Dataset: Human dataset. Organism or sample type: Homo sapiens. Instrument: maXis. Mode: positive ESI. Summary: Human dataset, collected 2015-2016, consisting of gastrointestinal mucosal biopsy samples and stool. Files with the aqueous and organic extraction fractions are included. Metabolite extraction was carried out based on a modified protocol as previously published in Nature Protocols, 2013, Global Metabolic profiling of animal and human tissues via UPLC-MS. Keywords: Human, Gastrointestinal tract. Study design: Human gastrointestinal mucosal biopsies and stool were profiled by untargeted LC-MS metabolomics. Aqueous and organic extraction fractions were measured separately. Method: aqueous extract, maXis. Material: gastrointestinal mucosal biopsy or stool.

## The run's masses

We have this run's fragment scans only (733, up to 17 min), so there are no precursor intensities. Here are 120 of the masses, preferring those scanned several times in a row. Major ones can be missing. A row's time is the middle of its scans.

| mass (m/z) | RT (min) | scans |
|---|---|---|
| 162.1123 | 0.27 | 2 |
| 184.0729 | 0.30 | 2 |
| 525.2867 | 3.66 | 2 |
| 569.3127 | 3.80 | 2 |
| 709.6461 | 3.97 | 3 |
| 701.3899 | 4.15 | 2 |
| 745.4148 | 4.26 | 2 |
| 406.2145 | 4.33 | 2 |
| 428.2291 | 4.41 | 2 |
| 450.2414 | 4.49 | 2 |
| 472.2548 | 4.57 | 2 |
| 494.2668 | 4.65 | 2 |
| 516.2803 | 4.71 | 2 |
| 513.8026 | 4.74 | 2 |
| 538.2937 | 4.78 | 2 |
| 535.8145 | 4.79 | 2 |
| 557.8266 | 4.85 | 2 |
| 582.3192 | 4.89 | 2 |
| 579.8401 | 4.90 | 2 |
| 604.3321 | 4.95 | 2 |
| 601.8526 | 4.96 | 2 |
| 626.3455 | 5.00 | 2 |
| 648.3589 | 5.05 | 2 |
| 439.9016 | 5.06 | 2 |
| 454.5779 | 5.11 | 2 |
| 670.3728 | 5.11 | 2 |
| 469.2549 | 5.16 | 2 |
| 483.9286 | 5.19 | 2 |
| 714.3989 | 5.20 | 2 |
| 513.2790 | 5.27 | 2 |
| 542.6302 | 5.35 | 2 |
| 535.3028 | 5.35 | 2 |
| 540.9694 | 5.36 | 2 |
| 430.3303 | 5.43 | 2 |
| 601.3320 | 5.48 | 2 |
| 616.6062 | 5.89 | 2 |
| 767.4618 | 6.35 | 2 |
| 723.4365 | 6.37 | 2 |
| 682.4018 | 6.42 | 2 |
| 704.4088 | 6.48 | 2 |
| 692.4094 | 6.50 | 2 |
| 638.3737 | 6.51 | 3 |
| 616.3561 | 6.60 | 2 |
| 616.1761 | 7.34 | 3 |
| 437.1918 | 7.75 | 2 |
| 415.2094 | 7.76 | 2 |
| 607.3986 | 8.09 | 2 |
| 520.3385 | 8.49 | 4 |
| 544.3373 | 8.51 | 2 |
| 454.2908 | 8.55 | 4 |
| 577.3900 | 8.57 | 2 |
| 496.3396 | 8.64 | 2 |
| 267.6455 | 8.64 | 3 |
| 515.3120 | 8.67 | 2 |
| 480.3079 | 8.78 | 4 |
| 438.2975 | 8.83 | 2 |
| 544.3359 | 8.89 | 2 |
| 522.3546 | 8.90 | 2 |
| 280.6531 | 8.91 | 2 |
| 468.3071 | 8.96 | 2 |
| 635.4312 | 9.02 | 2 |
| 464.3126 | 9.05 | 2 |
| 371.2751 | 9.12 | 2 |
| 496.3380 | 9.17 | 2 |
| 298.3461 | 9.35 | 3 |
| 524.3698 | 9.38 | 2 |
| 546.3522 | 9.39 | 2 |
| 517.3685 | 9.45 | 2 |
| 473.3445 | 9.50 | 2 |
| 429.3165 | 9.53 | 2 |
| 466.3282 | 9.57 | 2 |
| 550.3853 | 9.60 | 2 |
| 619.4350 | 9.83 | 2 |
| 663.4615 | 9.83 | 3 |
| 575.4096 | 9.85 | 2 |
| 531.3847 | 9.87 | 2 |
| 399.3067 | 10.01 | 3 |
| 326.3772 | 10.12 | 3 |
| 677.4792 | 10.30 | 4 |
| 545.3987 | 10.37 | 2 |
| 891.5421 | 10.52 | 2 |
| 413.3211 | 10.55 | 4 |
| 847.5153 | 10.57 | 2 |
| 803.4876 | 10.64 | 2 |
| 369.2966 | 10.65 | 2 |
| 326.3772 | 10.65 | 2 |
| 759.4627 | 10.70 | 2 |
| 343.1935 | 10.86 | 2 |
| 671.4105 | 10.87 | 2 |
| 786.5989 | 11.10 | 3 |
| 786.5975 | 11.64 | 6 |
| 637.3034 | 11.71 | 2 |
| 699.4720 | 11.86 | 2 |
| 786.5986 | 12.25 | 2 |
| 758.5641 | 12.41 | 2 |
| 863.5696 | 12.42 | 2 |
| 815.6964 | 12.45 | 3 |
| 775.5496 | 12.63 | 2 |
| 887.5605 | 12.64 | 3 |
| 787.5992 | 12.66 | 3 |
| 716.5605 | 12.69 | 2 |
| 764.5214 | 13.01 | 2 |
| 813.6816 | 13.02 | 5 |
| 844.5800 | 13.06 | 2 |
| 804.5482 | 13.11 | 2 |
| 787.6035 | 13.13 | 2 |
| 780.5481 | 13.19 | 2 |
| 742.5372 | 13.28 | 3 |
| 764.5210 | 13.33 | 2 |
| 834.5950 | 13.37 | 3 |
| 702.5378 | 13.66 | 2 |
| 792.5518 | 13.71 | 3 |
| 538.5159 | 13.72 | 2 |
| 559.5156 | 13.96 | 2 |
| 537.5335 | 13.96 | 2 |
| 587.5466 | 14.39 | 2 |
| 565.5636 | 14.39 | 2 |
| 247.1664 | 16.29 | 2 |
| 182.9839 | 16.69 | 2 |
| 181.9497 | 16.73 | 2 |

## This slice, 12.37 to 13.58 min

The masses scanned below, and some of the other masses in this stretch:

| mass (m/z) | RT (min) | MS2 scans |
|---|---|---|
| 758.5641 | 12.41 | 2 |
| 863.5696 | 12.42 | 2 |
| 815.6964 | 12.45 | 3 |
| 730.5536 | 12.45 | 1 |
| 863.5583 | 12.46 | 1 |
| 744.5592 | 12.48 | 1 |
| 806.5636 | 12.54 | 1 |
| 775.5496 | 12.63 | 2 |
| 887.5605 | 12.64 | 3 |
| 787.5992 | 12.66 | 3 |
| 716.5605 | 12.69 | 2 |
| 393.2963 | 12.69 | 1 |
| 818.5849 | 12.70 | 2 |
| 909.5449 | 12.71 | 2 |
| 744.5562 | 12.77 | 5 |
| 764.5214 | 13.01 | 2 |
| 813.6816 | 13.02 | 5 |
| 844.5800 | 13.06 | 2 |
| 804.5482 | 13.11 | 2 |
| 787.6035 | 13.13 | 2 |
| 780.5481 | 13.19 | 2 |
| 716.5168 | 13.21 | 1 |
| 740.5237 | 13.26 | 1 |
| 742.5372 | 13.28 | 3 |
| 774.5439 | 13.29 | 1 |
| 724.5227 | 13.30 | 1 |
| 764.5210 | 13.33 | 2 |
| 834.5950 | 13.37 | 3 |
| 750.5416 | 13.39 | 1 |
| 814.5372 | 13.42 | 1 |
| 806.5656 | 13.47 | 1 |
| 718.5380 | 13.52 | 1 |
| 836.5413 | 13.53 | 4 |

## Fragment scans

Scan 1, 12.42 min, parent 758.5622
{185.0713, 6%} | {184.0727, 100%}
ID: A weak lead: PC 34:2, C42H80NO8P, [M+H]+. (p = 0.51).
Peaks: m/z 184.0727 C5H15NO4P+

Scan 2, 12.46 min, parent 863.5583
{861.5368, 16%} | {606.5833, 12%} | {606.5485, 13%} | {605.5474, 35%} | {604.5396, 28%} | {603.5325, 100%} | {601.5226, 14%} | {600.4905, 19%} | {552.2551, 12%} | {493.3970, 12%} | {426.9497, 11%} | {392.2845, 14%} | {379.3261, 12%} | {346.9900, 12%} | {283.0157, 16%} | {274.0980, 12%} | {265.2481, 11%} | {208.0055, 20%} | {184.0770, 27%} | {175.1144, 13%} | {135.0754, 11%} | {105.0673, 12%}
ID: Probably PI 36:2, C45H83O13P, as [M+H]+. (p = 0.75).
Peaks: m/z 283.0157 C15H8O4P+; m/z 493.3970 C27H58O5P+; m/z 603.5325 C39H71O4+; m/z 605.5474 C39H73O4+

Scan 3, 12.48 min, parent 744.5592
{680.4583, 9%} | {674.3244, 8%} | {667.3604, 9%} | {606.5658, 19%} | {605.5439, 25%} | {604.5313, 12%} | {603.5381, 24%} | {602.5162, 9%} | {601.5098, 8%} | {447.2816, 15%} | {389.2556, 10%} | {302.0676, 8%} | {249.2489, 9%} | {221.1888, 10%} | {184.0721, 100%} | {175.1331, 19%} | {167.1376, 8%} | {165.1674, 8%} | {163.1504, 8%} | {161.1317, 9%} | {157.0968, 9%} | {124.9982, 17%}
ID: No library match. Formula: undetermined. Losses from the precursor: C2H8NO4P to 603.5381. Fragments with one fitting formula: 161.1317 C12H17+.

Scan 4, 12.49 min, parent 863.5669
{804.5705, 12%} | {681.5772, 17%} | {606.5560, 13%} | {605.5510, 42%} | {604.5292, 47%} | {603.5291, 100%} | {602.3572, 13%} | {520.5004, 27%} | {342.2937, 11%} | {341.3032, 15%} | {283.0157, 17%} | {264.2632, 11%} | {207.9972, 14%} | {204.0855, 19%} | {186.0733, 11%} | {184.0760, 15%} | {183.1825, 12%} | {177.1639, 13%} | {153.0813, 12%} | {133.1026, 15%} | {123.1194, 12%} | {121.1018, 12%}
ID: A weak lead: PI 36:2, C45H83O13P, [M+H]+. This scan alone may not settle the call. (p = 0.69).
Peaks: m/z 121.1018 C9H13+; m/z 177.1639 C13H21+; m/z 283.0157 C15H8O4P+; m/z 341.3032 C21H41O3+; m/z 605.5510 C39H73O4+

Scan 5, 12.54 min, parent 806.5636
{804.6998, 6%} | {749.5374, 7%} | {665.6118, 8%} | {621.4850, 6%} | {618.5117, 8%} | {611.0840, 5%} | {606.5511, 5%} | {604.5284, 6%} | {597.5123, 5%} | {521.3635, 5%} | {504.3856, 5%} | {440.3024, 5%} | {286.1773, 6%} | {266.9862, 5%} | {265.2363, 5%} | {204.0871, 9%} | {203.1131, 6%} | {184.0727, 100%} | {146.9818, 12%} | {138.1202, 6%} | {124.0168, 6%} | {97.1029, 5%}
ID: Likely formula C46H80NO8P ([M+H]+, ion C46H81NO8P+). (p = 0.75). Class: Glycerophospholipids.
Peaks: m/z 184.0727 C5H15NO4P+; m/z 204.0871 C8H14NO5+; m/z 604.5284 C38H70NO4+

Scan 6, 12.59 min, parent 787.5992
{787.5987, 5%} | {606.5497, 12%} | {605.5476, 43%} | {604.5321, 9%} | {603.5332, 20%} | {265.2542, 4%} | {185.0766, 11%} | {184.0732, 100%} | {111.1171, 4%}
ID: Tentative composition C44H85NO8P+. What was isolated is the M+1 isotope of that ion. (p = 0.72)

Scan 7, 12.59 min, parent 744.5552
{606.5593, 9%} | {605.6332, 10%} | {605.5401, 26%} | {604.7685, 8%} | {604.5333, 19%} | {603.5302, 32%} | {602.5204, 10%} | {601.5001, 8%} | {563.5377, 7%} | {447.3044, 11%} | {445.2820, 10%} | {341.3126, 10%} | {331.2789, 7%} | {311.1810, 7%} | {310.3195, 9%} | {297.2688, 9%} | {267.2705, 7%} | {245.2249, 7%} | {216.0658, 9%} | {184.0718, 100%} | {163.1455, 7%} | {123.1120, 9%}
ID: Tentative composition C41H79NO8P+. (p = 0.75). Class: Glycerophospholipids.
Peaks: m/z 184.0718 C5H15NO4P+; m/z 216.0658 C12H10NO3+; m/z 245.2249 C18H29+; m/z 311.1810 C24H23+; m/z 563.5377 C37H71O3+ (C4H8NO5P lost); m/z 602.5204 C35H73NO4P+ (C6H6O4 lost); m/z 603.5302 C39H71O4+ (C2H8NO4P lost)

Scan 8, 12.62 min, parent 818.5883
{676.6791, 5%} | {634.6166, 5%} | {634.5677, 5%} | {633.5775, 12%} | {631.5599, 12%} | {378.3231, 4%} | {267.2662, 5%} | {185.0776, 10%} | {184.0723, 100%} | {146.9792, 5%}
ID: Likely formula C44H84NO10P ([M+H]+, ion C44H85NO10P+). (p = 0.91). Class: Glycerophospholipids.
Peaks: m/z 184.0723 C5H15NO4P+; m/z 267.2662 C18H35O+; m/z 378.3231 C20H44NO5+; m/z 633.5775 C41H77O4+ (C3H8NO6P lost)

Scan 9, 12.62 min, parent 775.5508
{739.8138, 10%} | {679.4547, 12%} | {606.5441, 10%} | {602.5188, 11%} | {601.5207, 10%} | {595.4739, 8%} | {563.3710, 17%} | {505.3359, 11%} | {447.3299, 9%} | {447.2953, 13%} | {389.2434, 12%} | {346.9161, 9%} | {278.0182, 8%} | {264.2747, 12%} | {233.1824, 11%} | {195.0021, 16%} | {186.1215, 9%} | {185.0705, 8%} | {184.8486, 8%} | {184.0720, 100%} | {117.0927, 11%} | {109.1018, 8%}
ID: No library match. Formula: undetermined. Fragments with one fitting formula: 109.1018 C8H13+.

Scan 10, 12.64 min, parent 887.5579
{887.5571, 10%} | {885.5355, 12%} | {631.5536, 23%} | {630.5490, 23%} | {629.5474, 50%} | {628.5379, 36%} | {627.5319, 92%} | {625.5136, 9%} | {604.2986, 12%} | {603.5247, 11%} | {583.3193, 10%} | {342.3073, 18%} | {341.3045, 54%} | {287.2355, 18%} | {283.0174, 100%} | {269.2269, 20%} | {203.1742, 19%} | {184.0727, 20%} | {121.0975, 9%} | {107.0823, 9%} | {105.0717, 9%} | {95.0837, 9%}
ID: A weak lead: PI 36:1, C45H85O13P, [M+Na]+. This scan alone may not settle the call. (p = 0.68).
Peaks: m/z 269.2269 C20H29+; m/z 283.0174 C6H13NaO9P+; m/z 341.3045 C21H41O3+; m/z 887.5571 C45H85NaO13P+ precursor

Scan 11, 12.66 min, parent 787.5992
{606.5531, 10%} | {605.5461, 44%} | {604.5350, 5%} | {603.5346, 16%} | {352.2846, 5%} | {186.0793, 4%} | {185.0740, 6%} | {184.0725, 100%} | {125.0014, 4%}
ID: Tentative composition C44H85NO8P+. (p = 0.84) Class: Glycerophospholipids. What was isolated is the M+1 isotope of that ion.

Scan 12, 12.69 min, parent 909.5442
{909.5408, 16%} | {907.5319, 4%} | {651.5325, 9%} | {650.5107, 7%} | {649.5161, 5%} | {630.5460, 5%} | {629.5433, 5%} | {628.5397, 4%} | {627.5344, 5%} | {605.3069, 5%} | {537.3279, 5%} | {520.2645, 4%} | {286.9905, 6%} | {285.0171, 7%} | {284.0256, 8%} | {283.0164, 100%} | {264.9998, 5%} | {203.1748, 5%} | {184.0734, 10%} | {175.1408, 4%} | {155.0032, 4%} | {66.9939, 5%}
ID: Probably PI 38:4, C47H83O13P, as [M+Na]+. (p = 0.75)

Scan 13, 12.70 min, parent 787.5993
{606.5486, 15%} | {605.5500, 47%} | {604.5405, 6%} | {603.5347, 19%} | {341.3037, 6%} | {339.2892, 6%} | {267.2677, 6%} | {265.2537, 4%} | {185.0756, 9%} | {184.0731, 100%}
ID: Tentative composition C44H85NO8P+. What was isolated is the M+1 isotope of that ion. (p = 0.80)

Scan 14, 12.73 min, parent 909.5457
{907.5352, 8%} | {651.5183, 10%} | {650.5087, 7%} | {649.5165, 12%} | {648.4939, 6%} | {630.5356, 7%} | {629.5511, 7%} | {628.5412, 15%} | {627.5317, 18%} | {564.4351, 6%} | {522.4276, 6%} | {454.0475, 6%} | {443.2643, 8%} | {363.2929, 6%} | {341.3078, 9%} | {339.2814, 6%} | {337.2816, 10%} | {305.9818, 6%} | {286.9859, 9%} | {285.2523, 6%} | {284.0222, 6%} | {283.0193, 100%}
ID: Probably PI 38:4, C47H83O13P, as [M+Na]+. (p = 0.75)

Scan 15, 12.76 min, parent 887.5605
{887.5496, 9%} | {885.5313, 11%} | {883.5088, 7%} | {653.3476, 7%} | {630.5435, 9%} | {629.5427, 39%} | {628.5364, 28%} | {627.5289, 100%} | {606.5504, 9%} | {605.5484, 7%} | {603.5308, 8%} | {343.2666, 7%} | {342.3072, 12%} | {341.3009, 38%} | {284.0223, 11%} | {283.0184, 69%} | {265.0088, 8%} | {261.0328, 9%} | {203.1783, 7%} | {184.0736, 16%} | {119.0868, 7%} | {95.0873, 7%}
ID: Tentative composition C47H84O13P+. This scan alone may not settle the call. (p = 0.71).
Peaks: m/z 203.1783 C15H23+; m/z 265.0088 C8H10O8P+; m/z 283.0184 C8H12O9P+; m/z 603.5308 C39H71O4+; m/z 605.5484 C39H73O4+

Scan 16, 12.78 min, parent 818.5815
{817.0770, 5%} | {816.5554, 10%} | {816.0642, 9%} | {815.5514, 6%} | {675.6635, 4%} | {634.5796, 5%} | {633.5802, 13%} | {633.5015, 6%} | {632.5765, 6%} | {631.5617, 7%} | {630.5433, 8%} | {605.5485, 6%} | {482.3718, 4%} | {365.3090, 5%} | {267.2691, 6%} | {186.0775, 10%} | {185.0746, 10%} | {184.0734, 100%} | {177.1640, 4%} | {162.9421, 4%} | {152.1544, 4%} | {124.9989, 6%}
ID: A weak lead: PC 36:2;O2, C44H84NO10P, [M+H]+. This scan alone may not settle the call. (p = 0.57).
Peaks: m/z 124.9989 C2H6O4P+; m/z 162.9421 C3O6P+; m/z 177.1640 C13H21+; m/z 184.0734 C5H15NO4P+; m/z 267.2691 C18H35O+; m/z 605.5485 C39H73O4+; m/z 630.5433 C40H72NO4+; m/z 631.5617 C41H75O4+ (C3H10NO6P lost); m/z 633.5802 C41H77O4+ (C3H8NO6P lost)

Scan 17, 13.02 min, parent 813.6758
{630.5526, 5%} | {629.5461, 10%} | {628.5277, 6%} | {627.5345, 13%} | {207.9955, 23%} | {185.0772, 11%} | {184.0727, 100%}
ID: Likely formula C47H93N2O6P ([M+H]+, ion C47H94N2O6P+). (p = 0.90).
Peaks: m/z 184.0727 C5H15NO4P+

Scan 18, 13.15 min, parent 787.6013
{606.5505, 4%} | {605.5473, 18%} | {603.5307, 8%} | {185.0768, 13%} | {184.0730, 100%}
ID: Composition C44H85NO8P+; not identified further. What was isolated is the M+1 isotope of that ion. (p = 0.93)

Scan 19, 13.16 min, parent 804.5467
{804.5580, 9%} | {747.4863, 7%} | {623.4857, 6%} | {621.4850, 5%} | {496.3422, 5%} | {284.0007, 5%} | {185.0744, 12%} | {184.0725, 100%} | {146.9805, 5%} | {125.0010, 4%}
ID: Likely formula C46H78NO8P ([M+H]+, ion C46H79NO8P+). (p = 0.75).
Peaks: m/z 184.0725 C5H15NO4P+; m/z 804.5580 C46H79NO8P+ precursor

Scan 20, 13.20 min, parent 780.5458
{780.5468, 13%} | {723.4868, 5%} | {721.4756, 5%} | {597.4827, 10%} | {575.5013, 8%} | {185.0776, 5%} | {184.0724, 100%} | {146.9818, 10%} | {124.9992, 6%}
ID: Tentative composition C42H80NNaO8P+. (p = 0.62). Class: Glycerophospholipids.
Peaks: m/z 146.9818 C2H5NaO4P+; m/z 721.4756 C39H71NaO8P+ (C3H9N lost); m/z 723.4868 C39H73NaO8P+ (C3H7N lost); m/z 780.5468 C42H80NNaO8P+ precursor

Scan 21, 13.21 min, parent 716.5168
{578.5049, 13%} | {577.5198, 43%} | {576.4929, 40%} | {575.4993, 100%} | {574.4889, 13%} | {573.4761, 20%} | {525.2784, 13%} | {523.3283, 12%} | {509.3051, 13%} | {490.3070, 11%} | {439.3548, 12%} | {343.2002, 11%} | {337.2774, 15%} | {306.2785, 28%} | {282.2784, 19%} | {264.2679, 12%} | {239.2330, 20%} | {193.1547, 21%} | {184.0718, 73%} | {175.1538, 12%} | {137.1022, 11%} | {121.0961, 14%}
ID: Tentative composition C39H75NO8P+. (p = 0.88). Class: Glycerophospholipids.
Peaks: m/z 184.0718 C5H15NO4P+; m/z 264.2679 C18H34N+; m/z 282.2784 C18H36NO+; m/z 306.2785 C20H36NO+; m/z 343.2002 C18H32O4P+; m/z 439.3548 C23H52O5P+; m/z 575.4993 C37H67O4+ (C2H8NO4P lost); m/z 577.5198 C37H69O4+ (C2H6NO4P lost)

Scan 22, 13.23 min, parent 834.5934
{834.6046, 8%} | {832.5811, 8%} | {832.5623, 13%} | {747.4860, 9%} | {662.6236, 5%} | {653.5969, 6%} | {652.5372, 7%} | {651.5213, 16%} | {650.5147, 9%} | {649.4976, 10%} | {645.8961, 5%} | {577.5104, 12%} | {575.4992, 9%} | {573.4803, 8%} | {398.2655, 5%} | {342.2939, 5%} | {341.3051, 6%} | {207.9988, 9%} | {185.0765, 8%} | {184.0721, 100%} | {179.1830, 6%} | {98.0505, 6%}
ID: Probably PC 40:6, C48H84NO8P, as [M+H]+. (p = 0.75).
Peaks: m/z 184.0721 C5H15NO4P+; m/z 207.9988 C5H7NO6P+; m/z 341.3051 C21H41O3+; m/z 575.4992 C37H67O4+; m/z 652.5372 C39H75NO4P+ (C9H10O4 lost); m/z 662.6236 C46H80NO+ (C2H5O7P lost); m/z 834.6046 C48H85NO8P+ precursor

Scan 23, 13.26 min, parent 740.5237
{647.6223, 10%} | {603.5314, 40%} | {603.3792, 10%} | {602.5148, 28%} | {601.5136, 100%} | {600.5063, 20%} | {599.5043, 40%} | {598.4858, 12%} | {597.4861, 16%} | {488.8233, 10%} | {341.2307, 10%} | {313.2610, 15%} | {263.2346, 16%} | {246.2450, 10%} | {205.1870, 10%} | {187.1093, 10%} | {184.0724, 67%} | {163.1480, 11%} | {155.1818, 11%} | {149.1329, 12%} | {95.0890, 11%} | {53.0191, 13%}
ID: Tentative composition C41H75NO8P+. (p = 0.75). Class: Glycerophospholipids.
Peaks: m/z 149.1329 C11H17+; m/z 163.1480 C12H19+; m/z 184.0724 C5H15NO4P+; m/z 263.2346 C18H31O+; m/z 341.2307 C19H33O5+; m/z 599.5043 C39H67O4+ (C2H8NO4P lost); m/z 600.5063 C35H71NO4P+ (C6H4O4 lost); m/z 603.5314 C39H71O4+ (C2H4NO4P lost)

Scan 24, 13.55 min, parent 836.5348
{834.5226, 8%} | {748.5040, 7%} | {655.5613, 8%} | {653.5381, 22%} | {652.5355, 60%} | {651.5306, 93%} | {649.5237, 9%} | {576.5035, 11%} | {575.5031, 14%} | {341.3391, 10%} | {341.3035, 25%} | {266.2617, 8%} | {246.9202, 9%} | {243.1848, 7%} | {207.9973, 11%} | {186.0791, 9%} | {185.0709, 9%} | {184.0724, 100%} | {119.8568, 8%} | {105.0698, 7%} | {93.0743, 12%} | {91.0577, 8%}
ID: Tentative composition C46H79NO10P+. (p = 0.65).
Peaks: m/z 105.0698 C8H9+; m/z 184.0724 C5H15NO4P+; m/z 341.3035 C21H41O3+; m/z 341.3391 C22H45O2+; m/z 575.5031 C37H67O4+

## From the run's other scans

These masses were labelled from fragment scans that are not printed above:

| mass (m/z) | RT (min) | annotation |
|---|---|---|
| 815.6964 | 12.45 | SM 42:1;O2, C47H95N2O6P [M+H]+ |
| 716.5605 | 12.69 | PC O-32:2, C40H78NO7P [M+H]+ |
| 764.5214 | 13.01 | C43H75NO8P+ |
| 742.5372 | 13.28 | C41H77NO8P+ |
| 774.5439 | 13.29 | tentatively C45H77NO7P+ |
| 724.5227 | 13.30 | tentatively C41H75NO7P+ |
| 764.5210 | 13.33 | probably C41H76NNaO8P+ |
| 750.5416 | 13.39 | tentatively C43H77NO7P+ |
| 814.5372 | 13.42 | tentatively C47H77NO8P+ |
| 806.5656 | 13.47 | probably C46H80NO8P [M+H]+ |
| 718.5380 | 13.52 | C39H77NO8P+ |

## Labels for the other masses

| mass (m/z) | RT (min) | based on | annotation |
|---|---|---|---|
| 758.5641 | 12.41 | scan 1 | tentatively PC 34:2, C42H80NO8P [M+H]+ |
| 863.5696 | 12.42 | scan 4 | tentatively PI 36:2, C45H83O13P [M+H]+ |
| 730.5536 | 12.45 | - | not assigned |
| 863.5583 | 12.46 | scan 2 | likely PI 36:2, C45H83O13P [M+H]+ |
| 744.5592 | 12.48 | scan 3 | not assigned |
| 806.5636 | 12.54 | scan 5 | probably C46H80NO8P [M+H]+ |
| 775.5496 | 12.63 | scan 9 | not assigned |
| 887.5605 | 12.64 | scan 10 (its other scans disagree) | tentatively PI 36:1, C45H85O13P [M+Na]+ |
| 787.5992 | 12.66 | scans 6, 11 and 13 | perhaps an isotope peak of C44H85NO8P+ |
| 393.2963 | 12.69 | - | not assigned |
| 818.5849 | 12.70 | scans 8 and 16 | tentatively PC 36:2;O2, C44H84NO10P [M+H]+ |
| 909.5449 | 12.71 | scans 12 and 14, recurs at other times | likely PI 38:4, C47H83O13P [M+Na]+ (perhaps background, or a peak's tail) |
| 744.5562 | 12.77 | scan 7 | tentatively C41H79NO8P+ |
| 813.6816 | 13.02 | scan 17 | probably C47H93N2O6P [M+H]+ |
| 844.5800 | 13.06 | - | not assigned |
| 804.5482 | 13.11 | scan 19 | probably C46H78NO8P [M+H]+ |
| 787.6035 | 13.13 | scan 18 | perhaps an isotope peak of C44H85NO8P+ |
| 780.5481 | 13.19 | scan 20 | tentatively C42H80NNaO8P+ |
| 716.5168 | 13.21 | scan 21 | tentatively C39H75NO8P+ |
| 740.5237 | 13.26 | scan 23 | tentatively C41H75NO8P+ |
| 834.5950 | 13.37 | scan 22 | likely PC 40:6, C48H84NO8P [M+H]+ |
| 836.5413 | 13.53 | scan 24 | tentatively C46H79NO10P+ |